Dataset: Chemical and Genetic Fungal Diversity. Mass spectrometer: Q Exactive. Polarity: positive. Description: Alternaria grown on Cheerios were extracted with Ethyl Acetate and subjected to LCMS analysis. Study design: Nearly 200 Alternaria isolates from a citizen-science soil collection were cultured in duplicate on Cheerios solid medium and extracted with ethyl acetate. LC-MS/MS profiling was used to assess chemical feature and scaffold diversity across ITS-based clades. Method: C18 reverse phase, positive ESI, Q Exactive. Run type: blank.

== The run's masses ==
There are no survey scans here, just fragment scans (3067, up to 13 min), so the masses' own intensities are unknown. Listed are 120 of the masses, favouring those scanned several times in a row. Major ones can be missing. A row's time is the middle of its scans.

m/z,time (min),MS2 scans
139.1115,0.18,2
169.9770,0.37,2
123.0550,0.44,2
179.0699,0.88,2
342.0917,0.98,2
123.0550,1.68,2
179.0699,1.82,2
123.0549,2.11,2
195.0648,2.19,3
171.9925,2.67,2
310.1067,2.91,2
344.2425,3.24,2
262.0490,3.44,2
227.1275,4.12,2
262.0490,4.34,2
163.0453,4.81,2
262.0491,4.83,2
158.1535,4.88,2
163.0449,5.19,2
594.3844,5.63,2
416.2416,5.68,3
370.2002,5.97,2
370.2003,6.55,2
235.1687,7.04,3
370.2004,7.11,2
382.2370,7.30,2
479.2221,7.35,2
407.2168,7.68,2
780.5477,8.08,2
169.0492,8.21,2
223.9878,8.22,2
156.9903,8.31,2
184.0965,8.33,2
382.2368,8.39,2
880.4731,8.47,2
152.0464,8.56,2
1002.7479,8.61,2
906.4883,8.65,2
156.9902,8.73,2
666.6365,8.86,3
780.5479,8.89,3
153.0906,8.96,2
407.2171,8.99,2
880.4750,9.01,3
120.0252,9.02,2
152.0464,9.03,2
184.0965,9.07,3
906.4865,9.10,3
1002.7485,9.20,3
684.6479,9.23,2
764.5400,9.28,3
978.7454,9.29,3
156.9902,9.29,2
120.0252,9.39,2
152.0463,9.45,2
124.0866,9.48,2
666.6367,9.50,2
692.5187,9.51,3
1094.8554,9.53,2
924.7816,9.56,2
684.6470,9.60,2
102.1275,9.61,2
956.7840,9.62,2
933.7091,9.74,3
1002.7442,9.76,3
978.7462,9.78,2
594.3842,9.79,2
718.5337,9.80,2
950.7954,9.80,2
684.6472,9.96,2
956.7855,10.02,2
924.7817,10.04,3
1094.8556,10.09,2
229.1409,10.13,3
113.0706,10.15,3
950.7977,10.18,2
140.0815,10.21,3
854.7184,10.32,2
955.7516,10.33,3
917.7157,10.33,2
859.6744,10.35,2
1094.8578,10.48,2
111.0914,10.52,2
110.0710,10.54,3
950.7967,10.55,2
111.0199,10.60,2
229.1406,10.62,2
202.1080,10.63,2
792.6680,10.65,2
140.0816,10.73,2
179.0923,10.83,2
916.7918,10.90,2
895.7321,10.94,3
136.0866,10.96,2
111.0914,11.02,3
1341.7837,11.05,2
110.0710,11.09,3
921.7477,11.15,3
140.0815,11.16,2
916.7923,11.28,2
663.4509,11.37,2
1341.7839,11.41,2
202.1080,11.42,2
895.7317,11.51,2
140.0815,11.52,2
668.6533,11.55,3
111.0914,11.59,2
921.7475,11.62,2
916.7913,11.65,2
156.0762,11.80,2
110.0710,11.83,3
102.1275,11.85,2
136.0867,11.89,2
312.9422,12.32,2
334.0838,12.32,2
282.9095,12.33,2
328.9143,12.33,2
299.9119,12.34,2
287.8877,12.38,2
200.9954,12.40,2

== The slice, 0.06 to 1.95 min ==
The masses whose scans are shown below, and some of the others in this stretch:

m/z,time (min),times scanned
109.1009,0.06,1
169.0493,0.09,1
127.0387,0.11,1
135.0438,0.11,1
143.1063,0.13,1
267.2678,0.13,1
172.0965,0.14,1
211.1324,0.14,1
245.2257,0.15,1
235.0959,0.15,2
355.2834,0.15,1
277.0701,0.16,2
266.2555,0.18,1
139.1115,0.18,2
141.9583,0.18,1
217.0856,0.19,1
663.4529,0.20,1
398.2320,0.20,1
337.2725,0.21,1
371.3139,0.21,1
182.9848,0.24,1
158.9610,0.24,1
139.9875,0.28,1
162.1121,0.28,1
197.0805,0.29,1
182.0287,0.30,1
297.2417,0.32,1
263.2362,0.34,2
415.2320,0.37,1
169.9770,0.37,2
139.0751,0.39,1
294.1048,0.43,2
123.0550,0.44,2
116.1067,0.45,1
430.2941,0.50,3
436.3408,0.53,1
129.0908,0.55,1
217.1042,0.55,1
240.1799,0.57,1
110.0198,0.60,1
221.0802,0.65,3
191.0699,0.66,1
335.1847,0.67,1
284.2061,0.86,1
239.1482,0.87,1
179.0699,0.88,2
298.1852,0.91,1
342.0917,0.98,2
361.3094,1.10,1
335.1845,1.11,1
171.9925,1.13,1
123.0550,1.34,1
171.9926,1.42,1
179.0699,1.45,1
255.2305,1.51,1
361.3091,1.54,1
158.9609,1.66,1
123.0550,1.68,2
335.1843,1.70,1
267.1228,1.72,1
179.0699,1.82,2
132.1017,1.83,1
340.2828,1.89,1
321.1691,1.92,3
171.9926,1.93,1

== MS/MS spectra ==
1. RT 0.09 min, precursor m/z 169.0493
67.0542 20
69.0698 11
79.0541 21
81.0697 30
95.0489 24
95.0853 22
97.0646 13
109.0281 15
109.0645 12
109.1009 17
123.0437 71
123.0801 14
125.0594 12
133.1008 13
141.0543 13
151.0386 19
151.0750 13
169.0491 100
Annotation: Assigned product ions: 151.0386 C8H7O3+, 123.0437 C7H7O2+, 95.0489 C6H7O+, 81.0697 C6H9+, 79.0541 C6H7+, 67.0542 C5H7+. Composition C8H9O4+; not identified further. (p = 1.00)

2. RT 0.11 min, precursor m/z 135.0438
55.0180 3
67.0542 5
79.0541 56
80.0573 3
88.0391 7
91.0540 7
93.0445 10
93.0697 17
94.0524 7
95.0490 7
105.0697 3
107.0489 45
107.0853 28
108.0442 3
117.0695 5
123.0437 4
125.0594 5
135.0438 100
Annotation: Assigned ions: 107.0489 C7H7O+, 91.0540 C7H7+, 79.0541 C6H7+. Composition C8H7O2+; not identified further. (p = 1.00)

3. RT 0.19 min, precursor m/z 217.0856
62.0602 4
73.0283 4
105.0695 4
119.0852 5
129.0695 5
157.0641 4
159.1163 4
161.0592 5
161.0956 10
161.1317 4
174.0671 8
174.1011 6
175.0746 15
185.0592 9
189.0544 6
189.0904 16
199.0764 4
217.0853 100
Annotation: Composition C13H13O3+; not identified further. (p = 1.00)

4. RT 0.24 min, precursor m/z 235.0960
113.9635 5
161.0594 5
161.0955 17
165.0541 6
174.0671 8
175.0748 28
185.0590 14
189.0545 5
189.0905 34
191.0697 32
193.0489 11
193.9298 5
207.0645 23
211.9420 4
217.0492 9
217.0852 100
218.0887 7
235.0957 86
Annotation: C13H15O4+; most likely C13H14O4 as [M+H]+. No structure assigned. (p = 0.82)

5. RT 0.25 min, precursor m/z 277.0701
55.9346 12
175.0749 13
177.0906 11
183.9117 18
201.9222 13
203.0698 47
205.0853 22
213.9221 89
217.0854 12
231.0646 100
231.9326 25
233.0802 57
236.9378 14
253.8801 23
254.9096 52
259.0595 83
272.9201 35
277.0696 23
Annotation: Assigned ions: 259.0595 C14H11O5+, 233.0802 C13H13O4+, 231.0646 C13H11O4+, 203.0698 C12H11O3+. C14H13O6+; most likely C14H12O6 as [M+H]+. No structure assigned. (p = 0.90)

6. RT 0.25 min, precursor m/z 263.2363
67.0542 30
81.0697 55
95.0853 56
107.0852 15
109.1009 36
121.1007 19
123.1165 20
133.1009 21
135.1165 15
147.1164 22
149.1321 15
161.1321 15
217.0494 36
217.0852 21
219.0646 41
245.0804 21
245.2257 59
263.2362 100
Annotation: Composition C18H31O+; not identified further. (p = 1.00)

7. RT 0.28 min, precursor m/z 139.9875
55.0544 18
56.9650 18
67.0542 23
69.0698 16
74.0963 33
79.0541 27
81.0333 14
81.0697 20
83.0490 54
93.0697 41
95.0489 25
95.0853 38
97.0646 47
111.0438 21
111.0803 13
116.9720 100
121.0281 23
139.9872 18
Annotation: Likely inorganic or metal-containing ion. A better scan would help confirm this. (p = 0.78)

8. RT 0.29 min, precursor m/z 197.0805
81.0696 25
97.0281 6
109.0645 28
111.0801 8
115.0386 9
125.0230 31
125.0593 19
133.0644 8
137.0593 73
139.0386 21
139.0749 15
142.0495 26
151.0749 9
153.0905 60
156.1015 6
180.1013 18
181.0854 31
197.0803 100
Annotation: Peaks explained: 153.0905 C9H13O2+, 137.0593 C8H9O2+. Composition C10H13O4+; not identified further. (p = 0.99)

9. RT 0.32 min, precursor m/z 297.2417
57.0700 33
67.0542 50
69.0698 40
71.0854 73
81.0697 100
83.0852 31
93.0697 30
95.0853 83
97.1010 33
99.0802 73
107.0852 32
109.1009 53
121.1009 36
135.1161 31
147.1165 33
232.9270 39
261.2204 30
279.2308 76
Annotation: Composition C18H33O3+; not identified further. (p = 1.00)

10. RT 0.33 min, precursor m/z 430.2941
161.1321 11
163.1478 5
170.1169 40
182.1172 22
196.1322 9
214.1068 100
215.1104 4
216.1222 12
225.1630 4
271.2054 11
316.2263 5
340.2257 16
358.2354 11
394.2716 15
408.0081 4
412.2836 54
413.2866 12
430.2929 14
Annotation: Level 3: C26H39NO4 | [M+H]+ | CCC(C)c1c(O)c(C(=O)C2C3C(C)CC(C)CC3C=CC2C2(C)OC2C)c(O)n1C or isomer

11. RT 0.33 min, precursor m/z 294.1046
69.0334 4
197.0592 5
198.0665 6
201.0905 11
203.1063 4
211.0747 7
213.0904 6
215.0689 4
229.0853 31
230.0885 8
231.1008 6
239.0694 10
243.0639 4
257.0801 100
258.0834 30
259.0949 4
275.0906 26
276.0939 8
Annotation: Tentative composition C15H17O6+. What was isolated is the M+1 isotope of that ion. (p = 0.83)

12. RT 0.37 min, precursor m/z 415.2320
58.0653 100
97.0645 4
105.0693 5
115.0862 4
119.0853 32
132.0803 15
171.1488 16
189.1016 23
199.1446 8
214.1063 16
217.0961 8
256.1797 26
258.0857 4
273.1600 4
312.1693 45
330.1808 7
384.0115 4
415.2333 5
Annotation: Assigned product ions: 312.1693 C18H22N3O2+, 58.0653 C3H8N+. Level 3: C22H30N4O4 | [M+H]+ | Tentoxin or isomer | CC(C)CC1NC(=O)C(C)N(C)C(=O)CNC(=O)C(=Cc2ccccc2)N(C)C1=O. Compound class: Organic acids and derivatives > Carboxylic acids and derivatives.

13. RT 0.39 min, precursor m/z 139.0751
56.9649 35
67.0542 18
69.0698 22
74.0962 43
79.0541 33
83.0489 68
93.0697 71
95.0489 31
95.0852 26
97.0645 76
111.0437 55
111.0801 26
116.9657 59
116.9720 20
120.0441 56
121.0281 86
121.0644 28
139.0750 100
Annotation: Mass differences fit C2H4 to 111.0437, C2H2O to 97.0645, CH2O2 to 93.0697, C2H4O2 to 79.0541. Assigned product ions: 97.0645 C6H9O+, 93.0697 C7H9+. Composition C8H11O2+; not identified further. (p = 0.99)

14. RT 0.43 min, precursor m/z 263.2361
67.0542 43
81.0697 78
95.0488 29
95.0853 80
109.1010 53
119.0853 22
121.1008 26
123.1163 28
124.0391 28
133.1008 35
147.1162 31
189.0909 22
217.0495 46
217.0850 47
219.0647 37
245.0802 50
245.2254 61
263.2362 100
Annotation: Assigned ions: 245.2254 C18H29+, 109.1010 C8H13+, 95.0853 C7H11+, 81.0697 C6H9+. Composition C18H31O+; not identified further. (p = 1.00)

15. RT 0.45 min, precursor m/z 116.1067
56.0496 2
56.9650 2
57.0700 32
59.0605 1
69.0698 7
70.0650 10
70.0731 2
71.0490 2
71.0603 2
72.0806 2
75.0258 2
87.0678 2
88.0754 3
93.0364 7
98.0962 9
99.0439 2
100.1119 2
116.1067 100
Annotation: Assigned ions: 98.0962 C6H12N+, 88.0754 C4H10NO+, 71.0490 C4H7O+, 70.0650 C4H8N+, 69.0698 C5H9+, 57.0700 C4H9+. Composition C6H14NO+; not identified further. (p = 1.00)

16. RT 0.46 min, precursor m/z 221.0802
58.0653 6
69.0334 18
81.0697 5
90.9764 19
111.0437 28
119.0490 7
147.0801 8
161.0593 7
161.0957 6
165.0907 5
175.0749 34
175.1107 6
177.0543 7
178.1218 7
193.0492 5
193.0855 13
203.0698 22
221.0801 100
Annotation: Assigned ions: 175.0749 C11H11O2+, 111.0437 C6H7O2+. Composition C12H13O4+; not identified further. (p = 1.00)

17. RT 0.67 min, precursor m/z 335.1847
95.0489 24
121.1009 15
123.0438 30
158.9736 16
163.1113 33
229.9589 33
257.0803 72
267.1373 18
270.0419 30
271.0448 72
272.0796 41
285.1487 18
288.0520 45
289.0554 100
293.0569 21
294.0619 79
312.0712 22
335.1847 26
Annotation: By mass alone: 163.1113 C11H15O+, 123.0438 C7H7O2+, 121.1009 C9H13+, 95.0489 C6H7O+.

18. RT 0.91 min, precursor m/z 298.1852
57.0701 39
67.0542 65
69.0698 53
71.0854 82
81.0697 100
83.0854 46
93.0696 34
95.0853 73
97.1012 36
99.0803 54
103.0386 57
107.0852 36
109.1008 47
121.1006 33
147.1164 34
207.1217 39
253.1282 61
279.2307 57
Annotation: Mass differences fit C2H7N to 253.1282, C3H9NO2 to 207.1217. Fragments: 81.0697 C6H9+, 71.0854 C5H11+. Tentative composition C12H28NO7+. (p = 0.53)

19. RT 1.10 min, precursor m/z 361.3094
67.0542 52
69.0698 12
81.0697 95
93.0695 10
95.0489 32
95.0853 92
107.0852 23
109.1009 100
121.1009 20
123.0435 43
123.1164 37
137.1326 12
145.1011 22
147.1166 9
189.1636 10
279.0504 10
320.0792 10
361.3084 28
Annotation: Fragments: 123.1164 C9H15+, 123.0435 C7H7O2+, 109.1009 C8H13+, 95.0853 C7H11+, 81.0697 C6H9+, 67.0542 C5H7+. A weak lead: FA 24:4, C24H40O2, [M+H]+. (p = 0.73)

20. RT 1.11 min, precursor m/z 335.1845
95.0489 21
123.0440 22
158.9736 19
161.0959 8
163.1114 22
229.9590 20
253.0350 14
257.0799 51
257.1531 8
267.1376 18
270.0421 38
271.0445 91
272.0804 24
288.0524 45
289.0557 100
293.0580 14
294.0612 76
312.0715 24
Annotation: By mass alone: 163.1114 C11H15O+, 123.0440 C7H7O2+, 95.0489 C6H7O+.

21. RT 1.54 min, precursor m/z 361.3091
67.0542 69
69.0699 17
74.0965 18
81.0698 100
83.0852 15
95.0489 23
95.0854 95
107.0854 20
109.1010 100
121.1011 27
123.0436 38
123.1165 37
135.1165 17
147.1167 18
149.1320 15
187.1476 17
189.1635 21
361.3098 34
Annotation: Peaks explained: 109.1010 C8H13+, 95.0854 C7H11+, 81.0698 C6H9+. A weak lead: FA 24:4, C24H40O2, [M+H]+. (p = 0.74)

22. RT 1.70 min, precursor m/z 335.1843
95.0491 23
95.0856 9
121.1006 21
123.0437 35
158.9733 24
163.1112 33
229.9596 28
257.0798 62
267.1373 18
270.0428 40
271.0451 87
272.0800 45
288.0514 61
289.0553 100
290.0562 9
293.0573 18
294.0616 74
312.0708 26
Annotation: Tentative composition C19H27O5+. This spectrum alone may not be enough to confirm it. Some main peaks are unassigned, so the spectrum may be mixed.

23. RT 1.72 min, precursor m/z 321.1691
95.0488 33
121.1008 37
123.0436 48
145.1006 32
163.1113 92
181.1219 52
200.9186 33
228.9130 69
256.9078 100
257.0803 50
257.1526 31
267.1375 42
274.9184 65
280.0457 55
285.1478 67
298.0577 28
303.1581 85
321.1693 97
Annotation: Mass differences fit H2O to 303.1581, 2 H2O to 285.1478, 3 H2O to 267.1375, CH2O2 + H2O to 257.1526. C18H25O5+; most likely C18H24O5 as [M+H]+. No structure assigned. (p = 0.87)

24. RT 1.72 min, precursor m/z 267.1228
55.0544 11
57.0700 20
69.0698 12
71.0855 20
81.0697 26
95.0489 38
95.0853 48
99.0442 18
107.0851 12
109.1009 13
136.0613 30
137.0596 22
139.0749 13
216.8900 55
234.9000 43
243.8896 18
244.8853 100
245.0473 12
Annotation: Tentative composition C14H19O5+. This spectrum alone may not be enough to confirm it. (p = 0.56)

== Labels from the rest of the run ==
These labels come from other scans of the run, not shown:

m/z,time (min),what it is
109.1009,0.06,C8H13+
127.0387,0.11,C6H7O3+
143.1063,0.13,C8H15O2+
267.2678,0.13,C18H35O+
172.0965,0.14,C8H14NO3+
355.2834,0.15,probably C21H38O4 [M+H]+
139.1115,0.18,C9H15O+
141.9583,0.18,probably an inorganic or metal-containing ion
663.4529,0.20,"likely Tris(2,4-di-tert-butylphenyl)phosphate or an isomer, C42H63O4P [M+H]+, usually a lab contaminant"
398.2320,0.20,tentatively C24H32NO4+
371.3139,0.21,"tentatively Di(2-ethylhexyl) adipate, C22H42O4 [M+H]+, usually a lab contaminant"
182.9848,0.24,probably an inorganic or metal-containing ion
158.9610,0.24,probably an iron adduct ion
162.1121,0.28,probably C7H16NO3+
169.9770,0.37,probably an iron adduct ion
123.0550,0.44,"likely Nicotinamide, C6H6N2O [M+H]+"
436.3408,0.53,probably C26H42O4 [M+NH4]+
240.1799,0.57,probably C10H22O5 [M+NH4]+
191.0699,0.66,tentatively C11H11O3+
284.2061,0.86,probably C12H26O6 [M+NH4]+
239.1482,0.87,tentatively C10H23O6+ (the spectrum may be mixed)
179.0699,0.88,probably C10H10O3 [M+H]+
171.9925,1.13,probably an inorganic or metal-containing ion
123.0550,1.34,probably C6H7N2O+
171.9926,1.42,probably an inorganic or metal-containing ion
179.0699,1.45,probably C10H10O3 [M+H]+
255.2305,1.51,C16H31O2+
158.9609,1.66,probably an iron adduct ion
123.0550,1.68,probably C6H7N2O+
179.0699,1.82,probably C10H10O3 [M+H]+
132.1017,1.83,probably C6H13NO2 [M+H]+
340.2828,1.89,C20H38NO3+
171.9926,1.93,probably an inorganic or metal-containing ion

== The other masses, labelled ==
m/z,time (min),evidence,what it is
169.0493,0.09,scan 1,C8H9O4+
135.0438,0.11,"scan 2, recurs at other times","C8H7O2+ (perhaps background, or a peak's tail)"
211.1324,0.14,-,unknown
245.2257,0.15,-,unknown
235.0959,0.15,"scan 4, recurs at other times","probably C13H14O4 [M+H]+ (perhaps background, or a peak's tail)"
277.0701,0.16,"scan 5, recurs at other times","probably C14H12O6 [M+H]+ (perhaps background, or a peak's tail)"
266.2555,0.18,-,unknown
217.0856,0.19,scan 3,C13H13O3+
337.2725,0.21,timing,probably [M+H-H2O]+ of the molecule that gives 355.2834 (C21H38O4)
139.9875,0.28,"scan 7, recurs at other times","probably an inorganic or metal-containing ion (perhaps background, or a peak's tail)"
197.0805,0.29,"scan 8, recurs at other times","C10H13O4+ (perhaps background, or a peak's tail)"
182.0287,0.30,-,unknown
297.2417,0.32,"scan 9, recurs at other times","C18H33O3+ (perhaps background, or a peak's tail)"
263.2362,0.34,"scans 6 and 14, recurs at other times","C18H31O+ (perhaps background, or a peak's tail)"
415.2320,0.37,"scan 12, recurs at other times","tentatively Tentoxin or an isomer, C22H30N4O4 [M+H]+ (perhaps background, or a peak's tail)"
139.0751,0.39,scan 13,C8H11O2+
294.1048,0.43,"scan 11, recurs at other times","perhaps an isotope peak of C15H17O6+ (perhaps background, or a peak's tail)"
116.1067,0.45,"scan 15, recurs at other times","C6H14NO+ (perhaps background, or a peak's tail)"
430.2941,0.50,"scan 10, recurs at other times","tentatively CCC(C)c1c(O)c(C(=O)C2C3C(C)CC(C)CC3C=CC2C2(C)OC2C)c(O)n1C or an isomer, C26H39NO4 [M+H]+ (perhaps background, or a peak's tail)"
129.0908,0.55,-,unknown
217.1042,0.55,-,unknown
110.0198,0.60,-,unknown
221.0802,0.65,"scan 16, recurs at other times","C12H13O4+ (perhaps background, or a peak's tail)"
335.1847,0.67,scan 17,unknown
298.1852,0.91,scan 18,tentatively C12H28NO7+
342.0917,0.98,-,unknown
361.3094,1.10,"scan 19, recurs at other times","tentatively FA 24:4, C24H40O2 [M+H]+ (perhaps background, or a peak's tail)"
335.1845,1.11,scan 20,unknown
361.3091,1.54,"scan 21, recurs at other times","tentatively FA 24:4, C24H40O2 [M+H]+ (perhaps background, or a peak's tail)"
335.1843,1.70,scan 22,tentatively C19H27O5+ (the spectrum may be mixed)
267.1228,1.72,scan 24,tentatively C14H19O5+
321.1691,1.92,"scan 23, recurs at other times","probably C18H24O5 [M+H]+ (perhaps background, or a peak's tail)"

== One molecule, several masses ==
- At 0.15 min, 2 masses probably come from one molecule, C21H38O4: 355.2834 [M+H]+ and 337.2725 [M+H-H2O]+.